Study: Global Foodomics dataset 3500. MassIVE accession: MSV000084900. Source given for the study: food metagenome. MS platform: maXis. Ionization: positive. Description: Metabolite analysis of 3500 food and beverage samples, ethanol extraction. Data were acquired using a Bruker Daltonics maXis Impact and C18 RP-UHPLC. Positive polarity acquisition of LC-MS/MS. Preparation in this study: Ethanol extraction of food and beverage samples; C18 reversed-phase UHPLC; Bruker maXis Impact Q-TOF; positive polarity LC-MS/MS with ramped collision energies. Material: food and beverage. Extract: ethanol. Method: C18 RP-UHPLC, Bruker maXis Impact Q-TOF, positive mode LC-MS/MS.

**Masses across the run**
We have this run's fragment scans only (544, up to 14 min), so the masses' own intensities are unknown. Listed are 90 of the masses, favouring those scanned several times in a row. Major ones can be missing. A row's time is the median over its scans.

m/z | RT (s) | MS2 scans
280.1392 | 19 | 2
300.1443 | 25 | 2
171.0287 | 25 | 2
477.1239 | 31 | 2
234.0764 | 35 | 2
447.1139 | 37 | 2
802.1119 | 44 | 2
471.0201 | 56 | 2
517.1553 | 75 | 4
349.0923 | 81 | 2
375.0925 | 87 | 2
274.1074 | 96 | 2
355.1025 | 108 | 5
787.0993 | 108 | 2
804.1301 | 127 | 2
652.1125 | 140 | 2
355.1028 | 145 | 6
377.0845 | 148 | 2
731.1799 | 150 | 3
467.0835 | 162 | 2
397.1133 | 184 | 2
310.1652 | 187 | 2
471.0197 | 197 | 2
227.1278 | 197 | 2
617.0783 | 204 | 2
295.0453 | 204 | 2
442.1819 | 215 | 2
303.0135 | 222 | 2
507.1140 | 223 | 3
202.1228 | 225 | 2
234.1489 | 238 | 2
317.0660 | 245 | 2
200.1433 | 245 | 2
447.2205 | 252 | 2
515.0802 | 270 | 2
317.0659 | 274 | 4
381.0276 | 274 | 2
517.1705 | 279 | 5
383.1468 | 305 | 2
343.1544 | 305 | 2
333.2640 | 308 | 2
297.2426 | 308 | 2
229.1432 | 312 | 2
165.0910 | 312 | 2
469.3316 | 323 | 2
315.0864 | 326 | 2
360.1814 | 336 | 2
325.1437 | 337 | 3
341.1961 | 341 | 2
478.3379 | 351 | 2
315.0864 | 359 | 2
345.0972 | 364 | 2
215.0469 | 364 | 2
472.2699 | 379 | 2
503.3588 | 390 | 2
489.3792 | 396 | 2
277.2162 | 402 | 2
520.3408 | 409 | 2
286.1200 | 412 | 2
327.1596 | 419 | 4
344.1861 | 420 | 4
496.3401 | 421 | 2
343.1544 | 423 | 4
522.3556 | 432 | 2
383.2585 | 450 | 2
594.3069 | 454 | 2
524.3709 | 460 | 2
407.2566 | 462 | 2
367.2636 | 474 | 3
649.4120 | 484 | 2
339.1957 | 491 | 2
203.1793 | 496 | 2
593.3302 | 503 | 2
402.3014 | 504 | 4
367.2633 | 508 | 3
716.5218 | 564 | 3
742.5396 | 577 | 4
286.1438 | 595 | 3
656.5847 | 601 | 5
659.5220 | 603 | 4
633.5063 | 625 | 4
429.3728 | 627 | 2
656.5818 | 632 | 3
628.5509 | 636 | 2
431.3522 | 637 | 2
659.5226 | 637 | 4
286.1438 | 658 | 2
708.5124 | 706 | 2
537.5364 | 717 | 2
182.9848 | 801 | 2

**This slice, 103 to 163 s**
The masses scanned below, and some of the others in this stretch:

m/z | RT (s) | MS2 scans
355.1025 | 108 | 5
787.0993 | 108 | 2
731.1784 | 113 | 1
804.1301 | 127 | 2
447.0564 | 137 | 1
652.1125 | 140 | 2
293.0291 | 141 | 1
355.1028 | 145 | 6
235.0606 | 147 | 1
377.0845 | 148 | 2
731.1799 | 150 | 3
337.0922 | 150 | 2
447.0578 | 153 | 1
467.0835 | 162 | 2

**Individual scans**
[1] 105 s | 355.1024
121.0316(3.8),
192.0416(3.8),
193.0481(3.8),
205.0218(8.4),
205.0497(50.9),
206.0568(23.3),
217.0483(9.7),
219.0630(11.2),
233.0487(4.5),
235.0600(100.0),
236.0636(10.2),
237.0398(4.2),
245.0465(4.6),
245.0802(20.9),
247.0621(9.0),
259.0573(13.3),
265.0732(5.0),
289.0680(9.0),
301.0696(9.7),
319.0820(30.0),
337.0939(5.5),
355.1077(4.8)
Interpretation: Tentatively Biflorin, Cc1cc(=O)c2c(O)c(C3OC(CO)C(O)C(O)C3O)c(O)cc2o1 or a related isomer (C16H18O9, [M+H]+). Confidence 0.52.
Chance of each structure for C16H18O9 [M+H]+: 0.36 Biflorin, Cc1cc(=O)c2c(O)c(C3OC(CO)C(O)C(O)C3O)c(O)cc2o1 | 0.21 Isobiflorin, Cc1cc(=O)c2c(O)cc(O)c(C3OC(CO)C(O)C(O)C3O)c2o1 | 0.43 other
Peaks: 205.0497 C11H9O4+ | 206.0568 C11H10O4+• | 235.0600 C12H11O5+ | 237.0398 C11H9O6+ | 245.0802 C14H13O4+ | 301.0696 C16H13O6+ | 319.0820 C16H15O7+

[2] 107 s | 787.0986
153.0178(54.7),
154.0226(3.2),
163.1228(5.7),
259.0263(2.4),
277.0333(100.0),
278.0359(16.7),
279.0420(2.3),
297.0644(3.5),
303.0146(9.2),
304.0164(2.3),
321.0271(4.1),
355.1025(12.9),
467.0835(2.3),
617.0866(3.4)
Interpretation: Likely formula C34H26O22 ([M+H]+, ion C34H27O22+). Confidence 0.95. Class: Tannins.
Chance of each structure for C34H26O22 [M+H]+: 0.11 Tellimagrandin I, O=C(OC1C(O)OC2COC(=O)c3cc(O)c(O)c(O)c3-c3c(cc(O)c(O)c3O)C(=O)OC2C1OC(=O)c1cc(O)c(O)c(O)c1)c1cc(O)c(O)c(O)c1 | 0.04 O=C(OCC1OC(OC(=O)c2cc(O)c(O)c(O)c2)C(O)C2OC(=O)c3cc(O)c(O)c(O)c3-c3c(cc(O)c(O)c3O)C(=O)OC12)c1cc(O)c(O)c(O)c1 | 0.85 other
Peaks: 153.0178 C7H5O4+ | 277.0333 C13H9O7+

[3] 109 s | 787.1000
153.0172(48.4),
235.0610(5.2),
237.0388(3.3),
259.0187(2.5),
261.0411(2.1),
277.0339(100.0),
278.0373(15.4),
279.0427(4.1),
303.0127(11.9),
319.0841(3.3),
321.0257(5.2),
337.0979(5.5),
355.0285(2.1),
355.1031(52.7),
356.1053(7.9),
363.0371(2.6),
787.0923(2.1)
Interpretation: Likely formula C34H26O22 ([M+H]+, ion C34H27O22+). Confidence 0.93. Class: Tannins.
Chance of each structure for C34H26O22 [M+H]+: 0.11 Tellimagrandin I, O=C(OC1C(O)OC2COC(=O)c3cc(O)c(O)c(O)c3-c3c(cc(O)c(O)c3O)C(=O)OC2C1OC(=O)c1cc(O)c(O)c(O)c1)c1cc(O)c(O)c(O)c1 | 0.04 O=C(OCC1OC(OC(=O)c2cc(O)c(O)c(O)c2)C(O)C2OC(=O)c3cc(O)c(O)c(O)c3-c3c(cc(O)c(O)c3O)C(=O)OC12)c1cc(O)c(O)c(O)c1 | 0.85 other
Peaks: 153.0172 C7H5O4+ | 277.0339 C13H9O7+ | 787.0923 C34H27O22+ precursor

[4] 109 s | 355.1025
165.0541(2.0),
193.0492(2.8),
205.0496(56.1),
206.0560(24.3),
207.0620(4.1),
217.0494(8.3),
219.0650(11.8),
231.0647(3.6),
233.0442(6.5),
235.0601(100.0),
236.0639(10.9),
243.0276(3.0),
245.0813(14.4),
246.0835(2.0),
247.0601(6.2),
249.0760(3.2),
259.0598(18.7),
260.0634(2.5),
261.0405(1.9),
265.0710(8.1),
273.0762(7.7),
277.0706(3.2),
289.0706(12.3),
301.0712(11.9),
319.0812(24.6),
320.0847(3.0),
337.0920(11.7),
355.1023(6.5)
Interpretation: Ion formula C16H19O9+; adduct and structure open. Confidence 1.00.
Peaks: 205.0496 C11H9O4+ | 217.0494 C12H9O4+ | 219.0650 C12H11O4+ | 233.0442 C12H9O5+ | 235.0601 C12H11O5+ | 245.0813 C14H13O4+ | 247.0601 C13H11O5+ | 259.0598 C14H11O5+ | 265.0710 C13H13O6+ | 273.0762 C15H13O5+ | 289.0706 C15H13O6+ | 301.0712 C16H13O6+ | 319.0812 C16H15O7+ | 337.0920 C16H17O8+ | 355.1023 C16H19O9+ precursor

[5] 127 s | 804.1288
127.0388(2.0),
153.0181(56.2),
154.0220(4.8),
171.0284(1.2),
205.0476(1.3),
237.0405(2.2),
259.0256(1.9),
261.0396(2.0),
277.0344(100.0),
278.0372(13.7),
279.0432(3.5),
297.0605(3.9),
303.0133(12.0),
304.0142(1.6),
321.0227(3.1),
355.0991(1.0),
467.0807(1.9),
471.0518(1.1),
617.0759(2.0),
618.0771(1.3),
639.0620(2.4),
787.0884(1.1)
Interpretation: Tentatively O=C(OC1OC2COC(=O)c3cc(O)c(O)c(O)c3-c3c(cc(O)c(O)c3O)C(=O)OC(C2O)C1OC(=O)c1cc(O)c(O)c(O)c1)c1cc(O)c(O)c(O)c1 or a related isomer (C34H26O22, [M+NH4]+). Confidence 0.52. Class: Tannins.
Peaks: 153.0181 C7H5O4+ | 277.0344 C13H9O7+

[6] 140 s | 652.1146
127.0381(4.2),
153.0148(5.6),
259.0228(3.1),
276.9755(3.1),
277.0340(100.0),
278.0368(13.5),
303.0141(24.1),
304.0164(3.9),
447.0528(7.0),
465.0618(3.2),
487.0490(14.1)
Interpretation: Level 2: Corilagin | C27H22O18 | [M+NH4]+ | O=C(OC1OC2COC(=O)c3cc(O)c(O)c(O)c3-c3c(cc(O)c(O)c3O)C(=O)OC(C2O)C1O)c1cc(O)c(O)c(O)c1 Stereochemistry is not determined. Belongs to Phenylpropanoids and polyketides / Tannins.
Peaks: 127.0381 C6H7O3+ | 259.0228 C13H7O6+ | 277.0340 C13H9O7+

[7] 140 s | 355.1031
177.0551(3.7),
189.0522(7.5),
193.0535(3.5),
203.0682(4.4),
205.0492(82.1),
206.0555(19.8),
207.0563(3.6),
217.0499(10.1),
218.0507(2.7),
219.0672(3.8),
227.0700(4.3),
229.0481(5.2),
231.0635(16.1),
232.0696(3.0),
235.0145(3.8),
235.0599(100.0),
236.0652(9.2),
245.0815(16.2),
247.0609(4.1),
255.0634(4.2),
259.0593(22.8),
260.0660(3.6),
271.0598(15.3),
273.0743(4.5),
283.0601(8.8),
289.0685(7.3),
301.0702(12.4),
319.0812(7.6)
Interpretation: Tentatively Biflorin, Cc1cc(=O)c2c(O)c(C3OC(CO)C(O)C(O)C3O)c(O)cc2o1 or a related isomer (C16H18O9, [M+H]+). Confidence 0.51.
Chance of each structure for C16H18O9 [M+H]+: 0.35 Biflorin, Cc1cc(=O)c2c(O)c(C3OC(CO)C(O)C(O)C3O)c(O)cc2o1 | 0.21 Isobiflorin, Cc1cc(=O)c2c(O)cc(O)c(C3OC(CO)C(O)C(O)C3O)c2o1 | 0.44 other
Peaks: 205.0492 C11H9O4+ | 217.0499 C12H9O4+ | 227.0700 C14H11O3+ | 235.0599 C12H11O5+ | 245.0815 C14H13O4+ | 247.0609 C13H11O5+ | 259.0593 C14H11O5+ | 271.0598 C15H11O5+ | 283.0601 C16H11O5+ | 301.0702 C16H13O6+ | 319.0812 C16H15O7+

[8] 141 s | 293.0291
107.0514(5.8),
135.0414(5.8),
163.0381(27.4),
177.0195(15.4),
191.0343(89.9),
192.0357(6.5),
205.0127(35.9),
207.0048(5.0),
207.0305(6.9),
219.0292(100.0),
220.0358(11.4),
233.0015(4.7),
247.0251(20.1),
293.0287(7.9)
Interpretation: Likely formula C13H8O8 ([M+H]+, ion C13H9O8+). Confidence 0.86.
Chance of each structure for C13H8O8 [M+H]+: 0.15 Brevifolincarboxylic acid, O=C1CC(C(=O)O)c2c1oc(=O)c1cc(O)c(O)c(O)c21 | 0.12 O=C(O)C1Cc2c(oc(=O)c3cc(O)c(O)c(O)c23)C1=O | 0.09 O=C(O)Cc1c2c3c(cc(O)c(O)c3oc1=O)C(=O)OC2 | 0.64 other
Peaks: 163.0381 C9H7O3+ | 191.0343 C10H7O4+ | 219.0292 C11H7O5+ | 220.0358 C11H8O5+• | 293.0287 C13H9O8+ precursor

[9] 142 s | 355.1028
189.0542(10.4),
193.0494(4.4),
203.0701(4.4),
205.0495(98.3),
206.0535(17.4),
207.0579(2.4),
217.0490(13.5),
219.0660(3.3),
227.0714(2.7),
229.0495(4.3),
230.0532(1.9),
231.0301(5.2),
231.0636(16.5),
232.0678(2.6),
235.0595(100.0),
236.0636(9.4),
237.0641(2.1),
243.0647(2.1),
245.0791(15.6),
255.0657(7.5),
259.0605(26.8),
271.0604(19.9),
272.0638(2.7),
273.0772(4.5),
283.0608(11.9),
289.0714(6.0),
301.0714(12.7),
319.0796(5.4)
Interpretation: Tentatively Biflorin, Cc1cc(=O)c2c(O)c(C3OC(CO)C(O)C(O)C3O)c(O)cc2o1 or a related isomer (C16H18O9, [M+H]+). Confidence 0.51.
Chance of each structure for C16H18O9 [M+H]+: 0.35 Biflorin, Cc1cc(=O)c2c(O)c(C3OC(CO)C(O)C(O)C3O)c(O)cc2o1 | 0.21 Isobiflorin, Cc1cc(=O)c2c(O)cc(O)c(C3OC(CO)C(O)C(O)C3O)c2o1 | 0.44 other
Peaks: 189.0542 C11H9O3+ | 193.0494 C10H9O4+ | 203.0701 C12H11O3+ | 205.0495 C11H9O4+ | 217.0490 C12H9O4+ | 229.0495 C13H9O4+ | 235.0595 C12H11O5+ | 255.0657 C15H11O4+ | 259.0605 C14H11O5+ | 271.0604 C15H11O5+ | 283.0608 C16H11O5+ | 289.0714 C15H13O6+ | 301.0714 C16H13O6+

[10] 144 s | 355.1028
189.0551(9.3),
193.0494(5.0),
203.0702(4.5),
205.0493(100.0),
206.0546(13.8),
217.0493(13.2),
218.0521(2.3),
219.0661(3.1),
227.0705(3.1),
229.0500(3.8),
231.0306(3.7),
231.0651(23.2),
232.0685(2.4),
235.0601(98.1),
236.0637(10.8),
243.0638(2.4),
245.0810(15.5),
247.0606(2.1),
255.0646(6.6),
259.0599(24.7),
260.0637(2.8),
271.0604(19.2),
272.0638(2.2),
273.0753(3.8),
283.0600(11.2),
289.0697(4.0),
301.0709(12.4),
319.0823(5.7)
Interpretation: Tentatively Biflorin, Cc1cc(=O)c2c(O)c(C3OC(CO)C(O)C(O)C3O)c(O)cc2o1 or a related isomer (C16H18O9, [M+H]+). Confidence 0.51.
Chance of each structure for C16H18O9 [M+H]+: 0.35 Biflorin, Cc1cc(=O)c2c(O)c(C3OC(CO)C(O)C(O)C3O)c(O)cc2o1 | 0.21 Isobiflorin, Cc1cc(=O)c2c(O)cc(O)c(C3OC(CO)C(O)C(O)C3O)c2o1 | 0.44 other
Peaks: 189.0551 C11H9O3+ | 193.0494 C10H9O4+ | 203.0702 C12H11O3+ | 205.0493 C11H9O4+ | 217.0493 C12H9O4+ | 231.0651 C13H11O4+ | 235.0601 C12H11O5+ | 245.0810 C14H13O4+ | 255.0646 C15H11O4+ | 259.0599 C14H11O5+ | 271.0604 C15H11O5+ | 283.0600 C16H11O5+ | 301.0709 C16H13O6+ | 319.0823 C16H15O7+

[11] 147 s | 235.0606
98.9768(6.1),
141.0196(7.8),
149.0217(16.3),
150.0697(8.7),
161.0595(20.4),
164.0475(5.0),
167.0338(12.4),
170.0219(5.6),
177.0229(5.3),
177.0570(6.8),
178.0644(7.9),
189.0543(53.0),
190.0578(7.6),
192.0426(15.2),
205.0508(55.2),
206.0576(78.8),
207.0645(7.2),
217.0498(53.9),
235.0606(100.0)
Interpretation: Mass differences fit H2O to 217.0498, CH2O to 205.0508, CH2O2 to 189.0543, C2H2O3 to 161.0595. Formula: undetermined. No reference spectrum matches.

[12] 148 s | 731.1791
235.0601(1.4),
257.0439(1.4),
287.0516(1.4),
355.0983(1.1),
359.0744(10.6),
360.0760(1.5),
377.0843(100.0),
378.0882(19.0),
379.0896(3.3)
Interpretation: Ion formula C32H36NaO18+; adduct and structure open. Confidence 1.00. Class: Organooxygen compounds.
Peaks: 359.0744 C16H16NaO8+ | 377.0843 C16H18NaO9+

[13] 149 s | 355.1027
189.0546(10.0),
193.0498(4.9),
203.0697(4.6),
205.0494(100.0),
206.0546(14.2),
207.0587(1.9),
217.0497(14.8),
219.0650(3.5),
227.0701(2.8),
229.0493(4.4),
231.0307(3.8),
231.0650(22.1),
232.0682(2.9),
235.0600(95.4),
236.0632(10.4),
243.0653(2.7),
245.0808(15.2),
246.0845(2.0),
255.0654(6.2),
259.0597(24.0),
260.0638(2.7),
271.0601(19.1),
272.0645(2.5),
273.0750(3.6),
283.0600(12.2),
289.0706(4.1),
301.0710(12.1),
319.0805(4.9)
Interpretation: Tentatively Biflorin, Cc1cc(=O)c2c(O)c(C3OC(CO)C(O)C(O)C3O)c(O)cc2o1 or a related isomer (C16H18O9, [M+H]+). Confidence 0.51.
Chance of each structure for C16H18O9 [M+H]+: 0.35 Biflorin, Cc1cc(=O)c2c(O)c(C3OC(CO)C(O)C(O)C3O)c(O)cc2o1 | 0.21 Isobiflorin, Cc1cc(=O)c2c(O)cc(O)c(C3OC(CO)C(O)C(O)C3O)c2o1 | 0.44 other
Peaks: 189.0546 C11H9O3+ | 193.0498 C10H9O4+ | 203.0697 C12H11O3+ | 205.0494 C11H9O4+ | 217.0497 C12H9O4+ | 229.0493 C13H9O4+ | 231.0650 C13H11O4+ | 235.0600 C12H11O5+ | 245.0808 C14H13O4+ | 255.0654 C15H11O4+ | 259.0597 C14H11O5+ | 271.0601 C15H11O5+ | 283.0600 C16H11O5+ | 289.0706 C15H13O6+ | 301.0710 C16H13O6+ | 319.0805 C16H15O7+

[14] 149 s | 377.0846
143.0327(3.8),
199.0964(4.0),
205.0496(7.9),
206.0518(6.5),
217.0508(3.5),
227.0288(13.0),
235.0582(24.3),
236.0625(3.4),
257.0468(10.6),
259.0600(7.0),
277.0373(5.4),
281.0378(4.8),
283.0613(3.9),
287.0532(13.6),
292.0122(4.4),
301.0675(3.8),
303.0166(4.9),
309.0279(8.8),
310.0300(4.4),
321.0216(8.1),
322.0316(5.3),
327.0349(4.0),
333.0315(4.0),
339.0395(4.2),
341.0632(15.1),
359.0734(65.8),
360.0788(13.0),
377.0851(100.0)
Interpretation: Elutes with scan 7, and the two masses fit one molecule, C16H18O9, as [M+H]+ there and [M+Na]+ here. That would make the ion C16H18NaO9+.
Chance of each structure for C16H18O9 [M+Na]+: 0.22 Biflorin, Cc1cc(=O)c2c(O)c(C3OC(CO)C(O)C(O)C3O)c(O)cc2o1 | 0.10 Chrysolandol, COc1cc(O)cc2c1C(=O)C1(O)C(O)C(O)C(C)(O)CC1(O)C2=O | 0.04 Auxarthrol B, COc1cc(O)c2c(c1)C(=O)C1(O)CC(C)(O)C(O)C(O)C1(O)C2=O | 0.03 COc1cc(O)c2c(c1)C(O)C13OC1(C2=O)C(O)C(O)C(C)(O)C3O (in silico) | 0.61 other
Peaks: 199.0964 C10H15O4+ | 205.0496 C11H9O4+ | 235.0582 C10H12NaO5+ | 259.0600 C14H11O5+ | 287.0532 C13H12NaO6+ | 301.0675 C14H14NaO6+ | 321.0216 C12H10NaO9+ | 359.0734 C16H16NaO8+ | 377.0851 C16H18NaO9+ precursor

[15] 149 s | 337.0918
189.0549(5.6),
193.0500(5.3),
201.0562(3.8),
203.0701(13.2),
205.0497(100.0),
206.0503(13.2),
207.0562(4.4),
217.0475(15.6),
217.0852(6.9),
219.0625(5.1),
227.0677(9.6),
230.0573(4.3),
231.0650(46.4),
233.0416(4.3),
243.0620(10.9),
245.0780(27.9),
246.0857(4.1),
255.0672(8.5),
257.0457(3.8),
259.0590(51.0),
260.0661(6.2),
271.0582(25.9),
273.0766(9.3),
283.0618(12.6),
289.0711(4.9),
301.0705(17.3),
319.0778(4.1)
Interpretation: Ion formula C16H17O8+; adduct and structure open. Confidence 1.00.
Peaks: 189.0549 C11H9O3+ | 193.0500 C10H9O4+ | 203.0701 C12H11O3+ | 205.0497 C11H9O4+ | 217.0852 C13H13O3+ | 231.0650 C13H11O4+ | 259.0590 C14H11O5+ | 273.0766 C15H13O5+ | 289.0711 C15H13O6+ | 301.0705 C16H13O6+

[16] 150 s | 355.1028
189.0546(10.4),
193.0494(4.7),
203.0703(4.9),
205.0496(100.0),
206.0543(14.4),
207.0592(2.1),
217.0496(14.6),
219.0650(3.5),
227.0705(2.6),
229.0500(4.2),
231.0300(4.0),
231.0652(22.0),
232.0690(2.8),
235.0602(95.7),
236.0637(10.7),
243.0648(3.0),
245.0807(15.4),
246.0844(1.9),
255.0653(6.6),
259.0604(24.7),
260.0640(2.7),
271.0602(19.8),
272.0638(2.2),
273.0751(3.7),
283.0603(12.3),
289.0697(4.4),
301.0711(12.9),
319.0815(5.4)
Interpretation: Tentatively Biflorin, Cc1cc(=O)c2c(O)c(C3OC(CO)C(O)C(O)C3O)c(O)cc2o1 or a related isomer (C16H18O9, [M+H]+). Confidence 0.51.
Chance of each structure for C16H18O9 [M+H]+: 0.35 Biflorin, Cc1cc(=O)c2c(O)c(C3OC(CO)C(O)C(O)C3O)c(O)cc2o1 | 0.21 Isobiflorin, Cc1cc(=O)c2c(O)cc(O)c(C3OC(CO)C(O)C(O)C3O)c2o1 | 0.44 other
Peaks: 189.0546 C11H9O3+ | 193.0494 C10H9O4+ | 203.0703 C12H11O3+ | 205.0496 C11H9O4+ | 217.0496 C12H9O4+ | 229.0500 C13H9O4+ | 231.0652 C13H11O4+ | 235.0602 C12H11O5+ | 245.0807 C14H13O4+ | 255.0653 C15H11O4+ | 259.0604 C14H11O5+ | 271.0602 C15H11O5+ | 283.0603 C16H11O5+ | 289.0697 C15H13O6+ | 301.0711 C16H13O6+ | 319.0815 C16H15O7+

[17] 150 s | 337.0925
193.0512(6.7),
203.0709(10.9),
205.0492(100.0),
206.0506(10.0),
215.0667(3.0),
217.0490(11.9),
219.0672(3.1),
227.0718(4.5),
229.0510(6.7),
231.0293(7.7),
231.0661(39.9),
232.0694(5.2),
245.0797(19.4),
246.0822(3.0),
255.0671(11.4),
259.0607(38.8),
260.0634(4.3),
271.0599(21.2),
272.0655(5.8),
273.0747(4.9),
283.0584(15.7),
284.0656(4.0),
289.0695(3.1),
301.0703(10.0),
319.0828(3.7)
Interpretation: Ion formula C16H17O8+; adduct and structure open. Confidence 1.00.
Peaks: 203.0709 C12H11O3+ | 205.0492 C11H9O4+ | 217.0490 C12H9O4+ | 231.0293 C12H7O5+ | 245.0797 C14H13O4+ | 259.0607 C14H11O5+ | 271.0599 C15H11O5+ | 273.0747 C15H13O5+ | 301.0703 C16H13O6+

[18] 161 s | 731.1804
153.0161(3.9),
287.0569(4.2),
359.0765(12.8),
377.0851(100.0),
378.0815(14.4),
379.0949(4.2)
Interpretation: Ion formula C32H36NaO18+; adduct and structure open. Confidence 1.00. Class: Organooxygen compounds.
Peaks: 359.0765 C18H15O8+

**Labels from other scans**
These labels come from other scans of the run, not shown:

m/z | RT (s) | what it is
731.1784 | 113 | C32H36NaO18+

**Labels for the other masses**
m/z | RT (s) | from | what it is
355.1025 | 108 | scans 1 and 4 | tentatively Biflorin or an isomer, C16H18O9 [M+H]+
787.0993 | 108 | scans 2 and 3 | probably C34H26O22 [M+H]+
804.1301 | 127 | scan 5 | tentatively O=C(OC1OC2COC(=O)c3cc(O)c(O)c(O)c3-c3c(cc(O)c(O)c3O)C(=O)OC(C2O)C1OC(=O)c1cc(O)c(O)c(O)c1)c1cc(O)c(O)c(O)c1 or an isomer, C34H26O22 [M+NH4]+
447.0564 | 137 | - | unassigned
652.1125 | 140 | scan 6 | putatively Corilagin or an isomer, C27H22O18 [M+NH4]+
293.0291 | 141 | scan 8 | probably C13H8O8 [M+H]+
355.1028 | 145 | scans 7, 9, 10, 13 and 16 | tentatively Biflorin or an isomer, C16H18O9 [M+H]+
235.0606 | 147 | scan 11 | unassigned
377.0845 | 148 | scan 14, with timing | probably [M+Na]+ of the molecule that gives 355.1028 (tentatively Biflorin or an isomer)
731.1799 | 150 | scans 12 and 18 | C32H36NaO18+
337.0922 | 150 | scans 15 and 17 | C16H17O8+
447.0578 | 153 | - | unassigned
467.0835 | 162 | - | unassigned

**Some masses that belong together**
- At 145 s, 2 masses probably come from one molecule, tentatively Biflorin or an isomer (C16H18O9): 355.1028 [M+H]+ and 377.0845 [M+Na]+.